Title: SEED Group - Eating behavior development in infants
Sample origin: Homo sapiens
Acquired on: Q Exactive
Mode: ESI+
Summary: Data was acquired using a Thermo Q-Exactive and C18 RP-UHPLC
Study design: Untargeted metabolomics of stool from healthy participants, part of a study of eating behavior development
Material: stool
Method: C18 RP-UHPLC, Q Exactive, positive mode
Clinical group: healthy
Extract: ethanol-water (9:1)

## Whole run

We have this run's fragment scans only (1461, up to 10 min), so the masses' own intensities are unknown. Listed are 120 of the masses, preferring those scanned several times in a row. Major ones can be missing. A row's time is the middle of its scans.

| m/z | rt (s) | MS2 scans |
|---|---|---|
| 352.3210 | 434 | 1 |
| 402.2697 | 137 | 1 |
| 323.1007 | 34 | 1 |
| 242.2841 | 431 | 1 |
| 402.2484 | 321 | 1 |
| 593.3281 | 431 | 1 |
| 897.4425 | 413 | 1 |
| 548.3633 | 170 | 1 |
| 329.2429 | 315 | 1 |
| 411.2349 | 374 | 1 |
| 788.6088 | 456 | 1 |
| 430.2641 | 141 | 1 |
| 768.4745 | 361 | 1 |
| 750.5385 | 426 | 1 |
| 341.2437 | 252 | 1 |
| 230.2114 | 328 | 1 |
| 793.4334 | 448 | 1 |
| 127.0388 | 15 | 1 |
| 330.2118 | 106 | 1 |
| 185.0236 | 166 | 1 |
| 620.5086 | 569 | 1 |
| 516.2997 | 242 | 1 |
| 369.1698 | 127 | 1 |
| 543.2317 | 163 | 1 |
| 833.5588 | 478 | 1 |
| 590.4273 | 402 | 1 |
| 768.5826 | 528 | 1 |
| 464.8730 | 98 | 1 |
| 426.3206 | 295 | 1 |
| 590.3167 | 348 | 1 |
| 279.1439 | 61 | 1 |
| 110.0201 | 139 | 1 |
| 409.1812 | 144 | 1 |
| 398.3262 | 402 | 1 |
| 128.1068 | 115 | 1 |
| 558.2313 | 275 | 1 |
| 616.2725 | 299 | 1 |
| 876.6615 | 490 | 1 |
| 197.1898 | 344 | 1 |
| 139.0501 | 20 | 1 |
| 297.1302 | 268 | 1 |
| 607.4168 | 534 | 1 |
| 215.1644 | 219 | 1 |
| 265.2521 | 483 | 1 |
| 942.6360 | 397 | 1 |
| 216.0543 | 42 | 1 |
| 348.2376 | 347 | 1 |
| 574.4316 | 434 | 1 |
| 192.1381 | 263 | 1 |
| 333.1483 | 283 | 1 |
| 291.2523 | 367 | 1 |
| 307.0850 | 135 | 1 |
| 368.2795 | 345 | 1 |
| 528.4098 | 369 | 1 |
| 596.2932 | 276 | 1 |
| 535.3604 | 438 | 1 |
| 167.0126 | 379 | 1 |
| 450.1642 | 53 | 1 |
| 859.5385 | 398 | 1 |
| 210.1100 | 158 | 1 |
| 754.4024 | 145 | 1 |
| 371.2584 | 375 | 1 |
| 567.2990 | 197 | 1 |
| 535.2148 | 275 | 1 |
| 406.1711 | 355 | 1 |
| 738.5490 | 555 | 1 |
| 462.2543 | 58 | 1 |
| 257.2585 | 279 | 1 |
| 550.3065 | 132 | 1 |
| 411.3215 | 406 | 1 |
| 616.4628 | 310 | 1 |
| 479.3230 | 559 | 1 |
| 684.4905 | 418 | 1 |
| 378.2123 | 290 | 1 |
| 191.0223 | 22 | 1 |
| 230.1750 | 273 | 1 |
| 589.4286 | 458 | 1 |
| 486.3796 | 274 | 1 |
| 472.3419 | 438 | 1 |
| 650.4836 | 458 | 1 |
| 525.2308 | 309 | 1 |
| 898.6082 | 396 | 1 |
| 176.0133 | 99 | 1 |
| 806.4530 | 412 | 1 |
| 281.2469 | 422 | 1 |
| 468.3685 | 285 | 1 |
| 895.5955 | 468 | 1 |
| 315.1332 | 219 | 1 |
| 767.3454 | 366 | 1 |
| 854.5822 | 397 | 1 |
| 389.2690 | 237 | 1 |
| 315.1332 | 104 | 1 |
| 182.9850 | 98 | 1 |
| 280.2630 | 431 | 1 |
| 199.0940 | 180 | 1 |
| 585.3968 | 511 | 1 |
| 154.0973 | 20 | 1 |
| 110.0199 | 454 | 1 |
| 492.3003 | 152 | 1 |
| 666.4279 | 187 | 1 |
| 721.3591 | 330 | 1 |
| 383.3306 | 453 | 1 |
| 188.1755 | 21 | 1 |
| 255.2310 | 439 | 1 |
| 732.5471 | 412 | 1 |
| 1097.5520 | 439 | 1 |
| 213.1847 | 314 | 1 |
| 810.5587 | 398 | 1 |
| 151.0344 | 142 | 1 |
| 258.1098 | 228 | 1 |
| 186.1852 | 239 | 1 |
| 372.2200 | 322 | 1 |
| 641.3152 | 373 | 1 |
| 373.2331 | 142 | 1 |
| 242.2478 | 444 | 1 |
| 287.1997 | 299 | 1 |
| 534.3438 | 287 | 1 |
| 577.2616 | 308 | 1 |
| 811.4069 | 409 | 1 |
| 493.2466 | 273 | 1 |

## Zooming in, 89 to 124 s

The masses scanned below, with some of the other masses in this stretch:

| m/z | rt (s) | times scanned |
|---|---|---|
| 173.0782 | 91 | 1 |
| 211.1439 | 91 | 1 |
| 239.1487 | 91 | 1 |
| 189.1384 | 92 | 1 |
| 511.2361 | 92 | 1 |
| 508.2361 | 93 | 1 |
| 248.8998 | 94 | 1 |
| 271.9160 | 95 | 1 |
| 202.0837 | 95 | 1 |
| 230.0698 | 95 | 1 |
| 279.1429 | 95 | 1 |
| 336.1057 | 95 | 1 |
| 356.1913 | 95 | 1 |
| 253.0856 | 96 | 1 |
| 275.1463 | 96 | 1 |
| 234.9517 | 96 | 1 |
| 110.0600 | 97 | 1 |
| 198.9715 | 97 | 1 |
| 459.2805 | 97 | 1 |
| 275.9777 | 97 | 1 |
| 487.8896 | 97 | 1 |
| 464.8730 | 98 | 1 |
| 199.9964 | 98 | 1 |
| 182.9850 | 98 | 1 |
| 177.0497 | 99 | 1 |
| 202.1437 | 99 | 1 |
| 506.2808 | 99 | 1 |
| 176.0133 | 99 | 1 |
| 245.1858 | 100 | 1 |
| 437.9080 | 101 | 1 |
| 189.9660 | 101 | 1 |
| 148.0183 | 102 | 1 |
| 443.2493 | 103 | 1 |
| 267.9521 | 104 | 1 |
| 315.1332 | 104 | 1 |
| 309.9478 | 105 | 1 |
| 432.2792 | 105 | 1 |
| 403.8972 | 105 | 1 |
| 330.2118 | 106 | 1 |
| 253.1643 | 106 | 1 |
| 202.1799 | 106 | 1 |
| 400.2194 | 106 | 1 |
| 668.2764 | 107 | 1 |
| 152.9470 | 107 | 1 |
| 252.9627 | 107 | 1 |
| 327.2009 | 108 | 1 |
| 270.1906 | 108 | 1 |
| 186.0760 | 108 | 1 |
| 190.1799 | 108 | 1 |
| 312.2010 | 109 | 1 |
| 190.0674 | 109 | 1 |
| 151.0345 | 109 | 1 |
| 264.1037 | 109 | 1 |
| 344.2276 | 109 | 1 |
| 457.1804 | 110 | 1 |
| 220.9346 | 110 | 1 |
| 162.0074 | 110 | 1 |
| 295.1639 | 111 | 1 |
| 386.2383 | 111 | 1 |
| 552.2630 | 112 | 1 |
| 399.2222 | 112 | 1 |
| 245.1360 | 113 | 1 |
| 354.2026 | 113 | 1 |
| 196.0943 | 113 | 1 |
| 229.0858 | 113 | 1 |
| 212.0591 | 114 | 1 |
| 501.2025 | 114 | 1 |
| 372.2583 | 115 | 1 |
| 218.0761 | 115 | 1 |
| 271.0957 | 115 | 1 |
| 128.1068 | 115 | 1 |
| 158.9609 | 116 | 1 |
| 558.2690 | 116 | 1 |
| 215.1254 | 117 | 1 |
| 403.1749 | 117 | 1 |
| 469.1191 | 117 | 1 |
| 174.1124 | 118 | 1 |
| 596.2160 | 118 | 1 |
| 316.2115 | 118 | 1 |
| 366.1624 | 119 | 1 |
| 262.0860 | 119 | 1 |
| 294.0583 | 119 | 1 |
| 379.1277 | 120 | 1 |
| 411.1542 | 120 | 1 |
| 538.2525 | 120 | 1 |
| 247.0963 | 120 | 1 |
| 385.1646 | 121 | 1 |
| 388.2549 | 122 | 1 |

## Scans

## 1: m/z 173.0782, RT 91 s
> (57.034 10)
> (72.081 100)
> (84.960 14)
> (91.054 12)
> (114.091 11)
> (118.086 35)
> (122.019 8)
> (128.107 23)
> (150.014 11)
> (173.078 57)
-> Ion formula probably C6H14NaO4+. Another ion of the same compound would help confirm this. Some main peaks are unassigned, so the spectrum may be mixed.

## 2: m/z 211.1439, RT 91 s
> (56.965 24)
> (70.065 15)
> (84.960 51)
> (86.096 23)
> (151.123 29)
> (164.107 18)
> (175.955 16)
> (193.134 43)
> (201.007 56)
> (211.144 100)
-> The ion is C11H19N2O2+.

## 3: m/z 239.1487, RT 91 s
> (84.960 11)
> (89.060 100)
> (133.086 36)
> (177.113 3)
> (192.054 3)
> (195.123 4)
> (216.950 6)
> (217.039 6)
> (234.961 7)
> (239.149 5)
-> Likely pentaethylene glycol, OCCOCCOCCOCCOCCO (C10H22O6, [M+H]+). Class: Organooxygen compounds.
Candidates for C10H22O6 [M+H]+, with the chance of each:
  pentaethylene glycol, OCCOCCOCCOCCOCCO, p=0.86
  not listed, p=0.14
Assigned peaks:
  239.149 = C10H23O6+ precursor
  89.060 = C4H9O2+ (*CCOCCO)

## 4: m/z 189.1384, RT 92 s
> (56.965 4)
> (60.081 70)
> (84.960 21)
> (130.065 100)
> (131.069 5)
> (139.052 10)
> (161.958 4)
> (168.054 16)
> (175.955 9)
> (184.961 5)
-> C12H17N2+; most likely C12H16N2 as [M+H]+. No structure assigned.
Assigned peaks:
  130.065 = C9H8N+ (C3H9N lost)
  60.081 = C3H10N+

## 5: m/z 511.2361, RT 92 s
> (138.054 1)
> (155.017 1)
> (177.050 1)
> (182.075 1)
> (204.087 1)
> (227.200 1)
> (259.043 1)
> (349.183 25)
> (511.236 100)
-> Ion formula probably C20H40NaO13+. Another ion of the same compound would help confirm this.
Assigned peaks:
  511.236 = C20H40NaO13+ precursor
  349.183 = C14H30NaO8+

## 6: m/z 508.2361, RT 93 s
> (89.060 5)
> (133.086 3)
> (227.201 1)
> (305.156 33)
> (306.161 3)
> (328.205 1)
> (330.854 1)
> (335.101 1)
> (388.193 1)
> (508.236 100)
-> C20H39NNaO12+; most likely C20H39NO12 as [M+Na]+. No structure assigned.
Candidates for C20H39NO12 [M+Na]+, with the chance of each:
  CC(=O)NC1C(OCCOCCOCCOCCOCCOCCO)OC(CO)C(O)C1O (in silico), p=0.23
  not listed, p=0.77
Assigned peaks:
  508.236 = C20H39NNaO12+ precursor
  305.156 = C12H26NaO7+
  89.060 = C4H9O2+

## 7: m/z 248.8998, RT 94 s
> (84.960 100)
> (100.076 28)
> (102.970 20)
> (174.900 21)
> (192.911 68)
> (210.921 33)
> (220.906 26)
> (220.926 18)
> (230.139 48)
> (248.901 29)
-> Reads as inorganic or metal-containing ion.

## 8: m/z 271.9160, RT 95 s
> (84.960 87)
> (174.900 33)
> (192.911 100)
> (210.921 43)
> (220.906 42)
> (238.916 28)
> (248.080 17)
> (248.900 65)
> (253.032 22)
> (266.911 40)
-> Reads as inorganic or metal-containing ion.

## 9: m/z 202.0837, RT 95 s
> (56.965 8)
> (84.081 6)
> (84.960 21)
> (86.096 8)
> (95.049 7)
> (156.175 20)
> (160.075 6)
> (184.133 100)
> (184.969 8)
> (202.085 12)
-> The ion is C10H13NNaO2+. Another ion of the same compound would help confirm this. Some main peaks are unassigned, so the spectrum may be mixed.

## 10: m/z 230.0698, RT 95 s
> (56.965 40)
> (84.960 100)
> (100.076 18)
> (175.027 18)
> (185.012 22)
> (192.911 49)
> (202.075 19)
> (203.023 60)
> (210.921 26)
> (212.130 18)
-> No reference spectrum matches. No confident formula. Losses from the precursor: CO to 202.075, C2H7N to 185.012. By mass alone: 100.076 C5H10NO+.

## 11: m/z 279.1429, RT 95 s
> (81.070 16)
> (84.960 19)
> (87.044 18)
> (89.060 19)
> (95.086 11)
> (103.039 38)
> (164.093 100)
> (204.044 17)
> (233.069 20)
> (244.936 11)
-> Ion formula probably C12H23O7+. This scan alone may not settle the call. Some main peaks are unassigned, so the spectrum may be mixed.

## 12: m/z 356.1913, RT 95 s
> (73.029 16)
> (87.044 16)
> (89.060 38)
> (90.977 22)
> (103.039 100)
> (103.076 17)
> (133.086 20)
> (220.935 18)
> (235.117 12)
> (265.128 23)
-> Ion formula probably C14H30NO9+.
Candidates for C14H26O9 [M+NH4]+, with the chance of each:
  CCOC(=O)COCCOCCOCCOCCOCC(=O)O, p=0.11
  not listed, p=0.89
Assigned peaks:
  265.128 = C11H21O7+ (C3H9NO2 lost)
  235.117 = C10H19O6+
  103.076 = C5H11O2+
  103.039 = C4H7O3+
  89.060 = C4H9O2+
  87.044 = C4H7O2+
  73.029 = C3H5O2+

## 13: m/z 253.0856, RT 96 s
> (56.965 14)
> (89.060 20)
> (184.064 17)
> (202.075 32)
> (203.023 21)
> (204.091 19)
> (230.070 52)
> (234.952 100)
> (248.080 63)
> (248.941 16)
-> Probably not a sample metabolite as such: calcium adduct ion, CaC10H17N2O3+.

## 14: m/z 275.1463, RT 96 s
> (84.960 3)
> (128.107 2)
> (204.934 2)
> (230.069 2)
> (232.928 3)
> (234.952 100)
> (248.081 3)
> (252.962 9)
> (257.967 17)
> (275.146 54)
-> Reads as inorganic or metal-containing ion.

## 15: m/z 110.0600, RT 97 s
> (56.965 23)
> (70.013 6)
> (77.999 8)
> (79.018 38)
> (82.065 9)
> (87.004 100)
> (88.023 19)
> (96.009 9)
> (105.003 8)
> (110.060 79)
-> The ion is C6H8NO+. Possibly formed in the source. Some main peaks are unassigned, so the spectrum may be mixed.

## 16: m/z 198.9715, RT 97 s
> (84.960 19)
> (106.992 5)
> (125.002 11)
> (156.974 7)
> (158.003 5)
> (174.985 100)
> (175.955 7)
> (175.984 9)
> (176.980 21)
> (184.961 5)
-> Reads as inorganic or metal-containing ion. This scan alone may not settle the call.

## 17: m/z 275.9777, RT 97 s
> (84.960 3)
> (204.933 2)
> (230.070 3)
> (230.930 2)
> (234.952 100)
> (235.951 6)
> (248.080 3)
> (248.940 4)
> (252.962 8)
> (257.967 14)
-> Reads as inorganic or metal-containing ion.

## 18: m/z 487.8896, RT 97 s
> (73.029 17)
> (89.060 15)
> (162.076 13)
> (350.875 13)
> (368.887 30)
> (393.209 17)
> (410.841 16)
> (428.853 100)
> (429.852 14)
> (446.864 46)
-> Reads as inorganic or metal-containing ion.

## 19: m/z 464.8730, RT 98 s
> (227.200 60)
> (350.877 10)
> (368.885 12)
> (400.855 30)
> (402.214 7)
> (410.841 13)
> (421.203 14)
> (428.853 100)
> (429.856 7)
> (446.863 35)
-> Reads as inorganic or metal-containing ion.

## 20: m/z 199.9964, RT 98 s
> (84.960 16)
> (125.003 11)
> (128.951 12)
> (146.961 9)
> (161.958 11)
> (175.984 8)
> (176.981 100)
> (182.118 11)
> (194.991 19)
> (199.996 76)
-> Reads as inorganic or metal-containing ion.

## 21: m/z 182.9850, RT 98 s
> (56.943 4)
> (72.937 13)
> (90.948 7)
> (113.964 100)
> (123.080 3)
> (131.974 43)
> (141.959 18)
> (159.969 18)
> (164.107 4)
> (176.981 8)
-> Reads as inorganic or metal-containing ion.

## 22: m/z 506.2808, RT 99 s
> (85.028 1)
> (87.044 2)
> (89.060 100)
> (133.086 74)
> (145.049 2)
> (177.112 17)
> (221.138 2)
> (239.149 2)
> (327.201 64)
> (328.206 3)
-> C20H44NO13+; most likely C20H40O13 as [M+NH4]+. No structure assigned. Class: Organooxygen compounds.
Candidates for C20H40O13 [M+NH4]+, with the chance of each:
  OCCOCCOCCOCCOCCOCCOCCOC1OC(CO)C(O)C(O)C1O (in silico), p=0.20
  not listed, p=0.80
Assigned peaks:
  327.201 = C14H31O8+
  177.112 = C8H17O4+
  89.060 = C4H9O2+

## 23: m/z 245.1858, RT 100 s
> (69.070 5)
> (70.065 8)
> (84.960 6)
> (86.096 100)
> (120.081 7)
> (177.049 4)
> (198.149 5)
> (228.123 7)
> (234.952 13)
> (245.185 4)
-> C12H25N2O3+; most likely C12H24N2O3 as [M+H]+. No structure assigned. Class: Carboxylic acids and derivatives.
Candidates for C12H24N2O3 [M+H]+, with the chance of each:
  Leucylleucine, CC(C)CC(N)C(=O)NC(CC(C)C)C(=O)O, p=0.10
  H-Leu-Ile-OH, CCC(C)C(NC(=O)C(N)CC(C)C)C(=O)O, p=0.08
  H-Ile-Leu-OH, CCC(C)C(N)C(=O)NC(CC(C)C)C(=O)O, p=0.04
  not listed, p=0.78
Assigned peaks:
  245.185 = C12H25N2O3+ precursor
  198.149 = C11H20NO2+ (CH5NO lost)
  120.081 = C8H10N+
  86.096 = C5H12N+
  70.065 = C4H8N+
  69.070 = C5H9+

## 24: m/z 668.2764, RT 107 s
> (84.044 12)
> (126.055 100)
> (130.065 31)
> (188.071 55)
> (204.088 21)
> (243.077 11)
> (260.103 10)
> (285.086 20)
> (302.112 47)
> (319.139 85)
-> C29H42N5O13+; most likely C29H41N5O13 as [M+H]+. No structure assigned.
Assigned peaks:
  302.112 = C12H18N2O7+•
  285.086 = C15H13N2O4+
  260.103 = C13H14N3O3+
  243.077 = C13H11N2O3+
  188.071 = C11H10NO2+
  130.065 = C9H8N+
  126.055 = C6H8NO2+
  84.044 = C4H6NO+

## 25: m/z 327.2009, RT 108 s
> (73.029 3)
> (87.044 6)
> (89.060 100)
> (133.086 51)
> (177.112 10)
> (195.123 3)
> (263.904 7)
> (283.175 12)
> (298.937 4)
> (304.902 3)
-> Best structure, with high confidence: heptaethylene glycol, OCCOCCOCCOCCOCCOCCOCCO (C14H30O8, [M+H]+). Class: Organooxygen compounds.
Candidates for C14H30O8 [M+H]+, with the chance of each:
  heptaethylene glycol, OCCOCCOCCOCCOCCOCCOCCO, p=0.98
  not listed, p=0.02
Assigned peaks:
  283.175 = C12H27O7+ (C2H4O lost)
  177.112 = C8H17O4+ (*CCOCCOCCOCCO)
  89.060 = C4H9O2+ (*CCOCCO)
  87.044 = C4H7O2+

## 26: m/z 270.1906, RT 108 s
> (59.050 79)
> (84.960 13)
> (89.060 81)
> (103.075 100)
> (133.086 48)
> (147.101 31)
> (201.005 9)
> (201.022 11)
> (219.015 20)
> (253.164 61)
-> Best structure, with high confidence: 2,5,8,11,14-Pentaoxahexadecan-16-ol, COCCOCCOCCOCCOCCO (C11H24O6, [M+NH4]+). Class: Organooxygen compounds.
Candidates for C11H24O6 [M+NH4]+, with the chance of each:
  2,5,8,11,14-Pentaoxahexadecan-16-ol, COCCOCCOCCOCCOCCO, p=0.90
  not listed, p=0.10
Assigned peaks:
  253.164 = C11H25O6+ (NH3 lost)
  147.101 = C7H15O3+ (*CCOCCOCCOC)
  103.075 = C5H11O2+ (*CCOCCOC)
  89.060 = C4H9O2+
  59.050 = C3H7O+

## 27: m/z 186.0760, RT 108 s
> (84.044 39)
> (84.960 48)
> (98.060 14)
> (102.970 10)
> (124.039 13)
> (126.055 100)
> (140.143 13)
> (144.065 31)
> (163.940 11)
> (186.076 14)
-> The ion is C8H12NO4+.
Candidates for C8H13NO5 [M+H-H2O]+, with the chance of each:
  CC(=O)NC1C2OCC(O2)C(O)C1O, p=0.17
  not listed, p=0.83
Assigned peaks:
  186.076 = C8H12NO4+ precursor
  144.065 = C6H10NO3+ (C2H2O lost)
  126.055 = C6H8NO2+ (C2H4O2 lost)
  124.039 = C6H6NO2+ (C2H6O2 lost)
  98.060 = C5H8NO+ (C3H4O3 lost)
  84.044 = C4H6NO+

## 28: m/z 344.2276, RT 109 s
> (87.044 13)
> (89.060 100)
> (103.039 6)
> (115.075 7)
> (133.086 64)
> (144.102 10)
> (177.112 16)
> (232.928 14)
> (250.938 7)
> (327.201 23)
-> Best structure, with high confidence: heptaethylene glycol, OCCOCCOCCOCCOCCOCCOCCO (C14H30O8, [M+NH4]+). Class: Organooxygen compounds.
Candidates for C14H30O8 [M+NH4]+, with the chance of each:
  heptaethylene glycol, OCCOCCOCCOCCOCCOCCOCCO, p=0.93
  not listed, p=0.07
Assigned peaks:
  327.201 = C14H31O8+ (NH3 lost)
  177.112 = C8H17O4+ (*CCOCCOCCOCCO)
  115.075 = C6H11O2+
  103.039 = C4H7O3+
  89.060 = C4H9O2+ (*CCOCCO)
  87.044 = C4H7O2+

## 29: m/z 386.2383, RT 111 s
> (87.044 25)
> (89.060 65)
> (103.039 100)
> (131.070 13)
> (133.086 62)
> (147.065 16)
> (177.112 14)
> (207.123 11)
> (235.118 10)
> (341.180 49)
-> C16H36NO9+; most likely C16H32O9 as [M+NH4]+. No structure assigned.
Candidates for C16H32O9 [M+NH4]+, with the chance of each:
  CCOC(=O)COCCOCCOCCOCCOCCOCCO, p=0.14
  not listed, p=0.86
Assigned peaks:
  341.180 = C14H29O9+ (C2H7N lost)
  207.123 = C9H19O5+
  177.112 = C8H17O4+
  147.065 = C6H11O4+
  131.070 = C6H11O3+
  103.039 = C4H7O3+
  89.060 = C4H9O2+
  87.044 = C4H7O2+

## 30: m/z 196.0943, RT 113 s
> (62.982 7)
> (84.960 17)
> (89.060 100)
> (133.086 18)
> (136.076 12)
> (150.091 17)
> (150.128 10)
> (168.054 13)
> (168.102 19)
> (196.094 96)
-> C8H15NNaO3+; most likely C8H15NO3 as [M+Na]+. No structure assigned. Class: Carboxylic acids and derivatives. Another ion of the same compound would help confirm this.
Assigned peaks:
  196.094 = C8H15NNaO3+ precursor
  136.076 = C8H10NO+
  89.060 = C4H9O2+

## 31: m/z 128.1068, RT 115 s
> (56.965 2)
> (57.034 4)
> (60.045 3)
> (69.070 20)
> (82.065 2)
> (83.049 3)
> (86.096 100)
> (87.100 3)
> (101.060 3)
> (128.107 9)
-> The ion is C7H14NO+.
Candidates for C7H13NO [M+H]+, with the chance of each:
  N-pent-4-enylacetamide, C=CCCCNC(C)=O, p=0.08
  N-[(E)-pent-2-en-2-yl]acetamide, CCC=C(C)NC(C)=O, p=0.03
  not listed, p=0.89
Assigned peaks:
  128.107 = C7H14NO+ precursor
  86.096 = C5H12N+ (C2H2O lost)
  69.070 = C5H9+ (C2H5NO lost)

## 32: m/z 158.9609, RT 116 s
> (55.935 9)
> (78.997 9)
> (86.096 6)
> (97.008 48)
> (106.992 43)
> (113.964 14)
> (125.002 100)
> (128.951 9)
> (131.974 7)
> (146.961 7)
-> Probably not a sample metabolite as such: iron adduct ion, FeC3H5NO3+. This scan alone may not settle the call.

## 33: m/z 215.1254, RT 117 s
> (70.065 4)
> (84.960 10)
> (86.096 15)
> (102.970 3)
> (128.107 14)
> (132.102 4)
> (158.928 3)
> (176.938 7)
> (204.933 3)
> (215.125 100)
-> Reads as inorganic or metal-containing ion. This scan alone may not settle the call.

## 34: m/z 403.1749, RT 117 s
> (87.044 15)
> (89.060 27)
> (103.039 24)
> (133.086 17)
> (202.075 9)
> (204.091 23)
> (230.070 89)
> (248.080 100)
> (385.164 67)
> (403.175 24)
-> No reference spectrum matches. No confident formula. Losses from the precursor: H2O to 385.164. By mass alone: 103.039 C4H7O3+, 89.060 C4H9O2+, 87.044 C4H7O2+.

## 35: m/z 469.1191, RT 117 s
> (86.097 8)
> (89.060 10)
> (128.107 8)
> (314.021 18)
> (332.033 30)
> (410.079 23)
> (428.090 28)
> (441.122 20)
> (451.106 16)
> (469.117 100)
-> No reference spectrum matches. No confident formula. By mass alone: 128.107 C7H14NO+, 89.060 C4H9O2+, 86.097 C5H12N+.

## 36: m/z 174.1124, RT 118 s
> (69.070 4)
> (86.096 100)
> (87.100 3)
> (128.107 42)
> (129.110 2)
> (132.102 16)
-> Comes out with scan 30, and the two masses fit one molecule, C8H15NO3, as [M+Na]+ there and [M+H]+ here. Tentatively N-acetyl-l-leucine, CC(=O)NC(CC(C)C)C(=O)O or a related isomer (C8H15NO3, [M+H]+). Class: Carboxylic acids and derivatives.
Assigned peaks:
  132.102 = C6H14NO2+ (C2H2O lost)
  128.107 = C7H14NO+ (CH2O2 lost)
  86.096 = C5H12N+ (C3H4O3 lost)

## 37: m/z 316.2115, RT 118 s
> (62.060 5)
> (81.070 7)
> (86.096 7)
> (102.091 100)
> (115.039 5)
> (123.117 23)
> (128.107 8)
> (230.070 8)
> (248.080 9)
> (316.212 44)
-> C16H30NO5+; most likely C16H29NO5 as [M+H]+. No structure assigned. Class: Fatty Acyls.
Candidates for C16H29NO5 [M+H]+, with the chance of each:
  COC(=O)CCC(=O)OCCN1C(C)(C)CC(O)CC1(C)C, p=0.11
  CC1(C)CC(OC(=O)CCCC(=O)O)CC(C)(C)N1CCO (in silico), p=0.03
  COC(=O)CCC(=O)OC1CC(C)(C)N(CCO)C(C)(C)C1 (in silico), p=0.03
  not listed, p=0.83
Assigned peaks:
  316.212 = C16H30NO5+ precursor
  128.107 = C7H14NO+
  123.117 = C9H15+
  115.039 = C5H7O3+
  102.091 = C5H12NO+
  86.096 = C5H12N+
  81.070 = C6H9+
  62.060 = C2H8NO+

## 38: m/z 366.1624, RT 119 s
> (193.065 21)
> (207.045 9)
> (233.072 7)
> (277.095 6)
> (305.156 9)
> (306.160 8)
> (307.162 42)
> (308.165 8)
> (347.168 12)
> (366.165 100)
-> Ion formula probably C15H25N3NaO6+. Another ion of the same compound would help confirm this.
Assigned peaks:
  366.165 = C15H25N3NaO6+ precursor
  307.162 = C14H24N2NaO4+ (CHNO2 lost)
  193.065 = C14H9O+

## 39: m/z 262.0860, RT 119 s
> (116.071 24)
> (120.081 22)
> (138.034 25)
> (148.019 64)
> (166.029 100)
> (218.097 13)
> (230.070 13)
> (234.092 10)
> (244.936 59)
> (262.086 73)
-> Ion formula probably C17H12NO2+.
Assigned peaks:
  262.086 = C17H12NO2+ precursor
  234.092 = C16H12NO+ (CO lost)
  218.097 = C16H12N+ (CO2 lost)

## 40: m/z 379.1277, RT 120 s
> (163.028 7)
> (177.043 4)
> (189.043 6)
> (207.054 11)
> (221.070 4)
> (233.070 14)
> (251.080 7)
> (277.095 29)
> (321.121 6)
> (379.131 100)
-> Reads as metal adduct ion.

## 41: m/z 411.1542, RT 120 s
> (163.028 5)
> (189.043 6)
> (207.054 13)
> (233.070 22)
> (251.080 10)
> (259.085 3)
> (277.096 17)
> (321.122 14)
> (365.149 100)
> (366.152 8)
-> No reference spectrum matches. Ranked ion formulas (unconfirmed): C14H27N4O8S+ 0.26. Losses from the precursor: CH2O2 to 365.149.

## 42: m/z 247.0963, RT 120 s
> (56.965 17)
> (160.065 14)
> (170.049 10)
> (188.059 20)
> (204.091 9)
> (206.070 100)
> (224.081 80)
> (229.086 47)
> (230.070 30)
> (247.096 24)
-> Probably not a sample metabolite as such: calcium adduct ion, CaC8H19N2O4+.

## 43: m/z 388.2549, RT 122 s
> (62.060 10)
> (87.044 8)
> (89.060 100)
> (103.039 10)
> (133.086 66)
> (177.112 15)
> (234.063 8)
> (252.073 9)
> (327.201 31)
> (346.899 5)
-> Likely Octaethylene glycol, OCCOCCOCCOCCOCCOCCOCCOCCO (C16H34O9, [M+NH4]+). Class: Organooxygen compounds.
Candidates for C16H34O9 [M+NH4]+, with the chance of each:
  Octaethylene glycol, OCCOCCOCCOCCOCCOCCOCCOCCO, p=0.86
  not listed, p=0.14
Assigned peaks:
  327.201 = C14H31O8+ (*OCCOCCOCCOCCOCCOCCOCCO)
  177.112 = C8H17O4+ (*CCOCCOCCOCCO)
  103.039 = C4H7O3+
  89.060 = C4H9O2+ (*CCOCCO)
  87.044 = C4H7O2+

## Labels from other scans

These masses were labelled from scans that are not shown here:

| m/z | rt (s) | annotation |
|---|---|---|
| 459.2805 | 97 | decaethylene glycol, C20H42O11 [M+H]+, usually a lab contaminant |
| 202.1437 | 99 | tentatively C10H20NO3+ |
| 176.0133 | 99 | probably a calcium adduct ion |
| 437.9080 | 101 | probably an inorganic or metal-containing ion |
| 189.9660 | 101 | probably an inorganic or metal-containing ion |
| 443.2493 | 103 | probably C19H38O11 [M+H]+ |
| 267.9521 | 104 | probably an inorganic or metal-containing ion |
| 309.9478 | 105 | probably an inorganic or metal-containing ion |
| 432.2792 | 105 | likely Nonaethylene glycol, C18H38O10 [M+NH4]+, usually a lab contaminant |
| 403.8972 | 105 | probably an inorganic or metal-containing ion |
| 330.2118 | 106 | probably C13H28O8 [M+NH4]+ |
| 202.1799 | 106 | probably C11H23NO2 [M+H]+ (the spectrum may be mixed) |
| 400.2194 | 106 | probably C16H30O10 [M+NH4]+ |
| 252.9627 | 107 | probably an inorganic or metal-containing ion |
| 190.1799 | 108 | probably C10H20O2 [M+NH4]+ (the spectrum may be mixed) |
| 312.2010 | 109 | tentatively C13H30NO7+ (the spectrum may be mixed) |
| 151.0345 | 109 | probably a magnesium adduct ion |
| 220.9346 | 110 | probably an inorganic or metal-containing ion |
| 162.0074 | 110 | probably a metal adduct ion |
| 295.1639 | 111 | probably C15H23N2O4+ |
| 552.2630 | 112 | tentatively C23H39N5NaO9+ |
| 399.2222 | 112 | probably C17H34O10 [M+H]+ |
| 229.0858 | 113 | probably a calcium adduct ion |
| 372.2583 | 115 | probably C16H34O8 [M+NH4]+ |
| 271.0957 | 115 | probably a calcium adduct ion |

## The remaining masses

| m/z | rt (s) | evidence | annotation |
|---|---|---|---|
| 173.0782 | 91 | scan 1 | tentatively C6H14NaO4+ (the spectrum may be mixed) |
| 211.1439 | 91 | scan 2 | probably C11H19N2O2+ |
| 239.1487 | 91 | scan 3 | likely pentaethylene glycol, C10H22O6 [M+H]+, usually a lab contaminant |
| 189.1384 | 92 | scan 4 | probably C12H16N2 [M+H]+ |
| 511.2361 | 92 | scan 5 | tentatively C20H40NaO13+ |
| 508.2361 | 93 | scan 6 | probably C20H39NO12 [M+Na]+ |
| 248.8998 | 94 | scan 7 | probably an inorganic or metal-containing ion |
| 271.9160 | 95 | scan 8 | probably an inorganic or metal-containing ion |
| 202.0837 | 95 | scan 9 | probably C10H13NNaO2+ (the spectrum may be mixed) |
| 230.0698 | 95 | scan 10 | no label |
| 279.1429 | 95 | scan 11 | tentatively C12H23O7+ (the spectrum may be mixed) |
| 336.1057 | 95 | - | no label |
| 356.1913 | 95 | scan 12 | tentatively C14H30NO9+ |
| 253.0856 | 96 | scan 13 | probably a calcium adduct ion |
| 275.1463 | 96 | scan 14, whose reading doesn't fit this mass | no label |
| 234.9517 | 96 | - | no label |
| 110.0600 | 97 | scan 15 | probably C6H8NO+ (the spectrum may be mixed) |
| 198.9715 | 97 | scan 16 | probably an inorganic or metal-containing ion |
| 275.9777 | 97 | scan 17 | probably an inorganic or metal-containing ion |
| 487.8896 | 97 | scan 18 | probably an inorganic or metal-containing ion |
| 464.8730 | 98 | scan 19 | probably an inorganic or metal-containing ion |
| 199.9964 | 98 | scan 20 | probably an inorganic or metal-containing ion |
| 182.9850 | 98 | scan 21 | probably an inorganic or metal-containing ion |
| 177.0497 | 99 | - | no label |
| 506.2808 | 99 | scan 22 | probably C20H40O13 [M+NH4]+ |
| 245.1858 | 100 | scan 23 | probably C12H24N2O3 [M+H]+ |
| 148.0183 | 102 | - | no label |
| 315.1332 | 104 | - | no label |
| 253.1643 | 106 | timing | probably [M+H]+ of the molecule that gives 270.1906 (2,5,8,11,14-Pentaoxahexadecan-16-ol), usually a lab contaminant |
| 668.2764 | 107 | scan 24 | probably C29H41N5O13 [M+H]+ |
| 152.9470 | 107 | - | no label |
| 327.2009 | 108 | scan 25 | heptaethylene glycol, C14H30O8 [M+H]+, usually a lab contaminant |
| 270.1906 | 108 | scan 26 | 2,5,8,11,14-Pentaoxahexadecan-16-ol, C11H24O6 [M+NH4]+, usually a lab contaminant |
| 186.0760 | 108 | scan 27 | C8H12NO4+ |
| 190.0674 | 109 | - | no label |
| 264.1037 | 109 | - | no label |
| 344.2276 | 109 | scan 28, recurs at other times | heptaethylene glycol, C14H30O8 [M+NH4]+, usually a lab contaminant (perhaps background, or a peak's tail) |
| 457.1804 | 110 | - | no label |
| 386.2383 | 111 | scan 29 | probably C16H32O9 [M+NH4]+ |
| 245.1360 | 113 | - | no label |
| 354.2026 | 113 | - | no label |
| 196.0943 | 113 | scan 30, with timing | probably [M+Na]+ of the molecule that gives 174.1124 (tentatively N-acetyl-l-leucine or an isomer) |
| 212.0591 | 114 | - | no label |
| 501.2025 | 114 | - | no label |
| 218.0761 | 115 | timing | probably [M+2Na-H]+ of the molecule that gives 174.1124 (tentatively N-acetyl-l-leucine or an isomer) |
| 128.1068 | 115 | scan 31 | C7H14NO+ |
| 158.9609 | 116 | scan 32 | probably an iron adduct ion |
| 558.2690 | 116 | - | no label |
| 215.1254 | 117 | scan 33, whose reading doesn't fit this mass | no label |
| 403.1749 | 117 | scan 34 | no label |
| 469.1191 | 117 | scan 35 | no label |
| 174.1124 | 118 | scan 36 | tentatively N-acetyl-l-leucine or an isomer, C8H15NO3 [M+H]+ |
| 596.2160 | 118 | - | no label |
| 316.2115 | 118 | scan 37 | probably C16H29NO5 [M+H]+ |
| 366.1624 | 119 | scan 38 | tentatively C15H25N3NaO6+ |
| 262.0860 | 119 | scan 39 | tentatively C17H12NO2+ |
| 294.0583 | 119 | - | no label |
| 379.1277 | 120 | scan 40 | probably a metal adduct ion |
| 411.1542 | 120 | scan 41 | no label |
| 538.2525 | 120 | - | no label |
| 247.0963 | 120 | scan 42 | probably a calcium adduct ion |
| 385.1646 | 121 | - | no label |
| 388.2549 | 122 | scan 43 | likely Octaethylene glycol, C16H34O9 [M+NH4]+, usually a lab contaminant |

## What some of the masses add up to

- At 108 s, 2 masses probably come from one molecule, 2,5,8,11,14-Pentaoxahexadecan-16-ol (C11H24O6), usually a lab contaminant: 270.1906 [M+NH4]+ and 253.1643 [M+H]+.
- At 118 s, 3 masses probably come from one molecule, tentatively N-acetyl-l-leucine or an isomer (C8H15NO3): 174.1124 [M+H]+, 196.0943 [M+Na]+ and 218.0761 [M+2Na-H]+.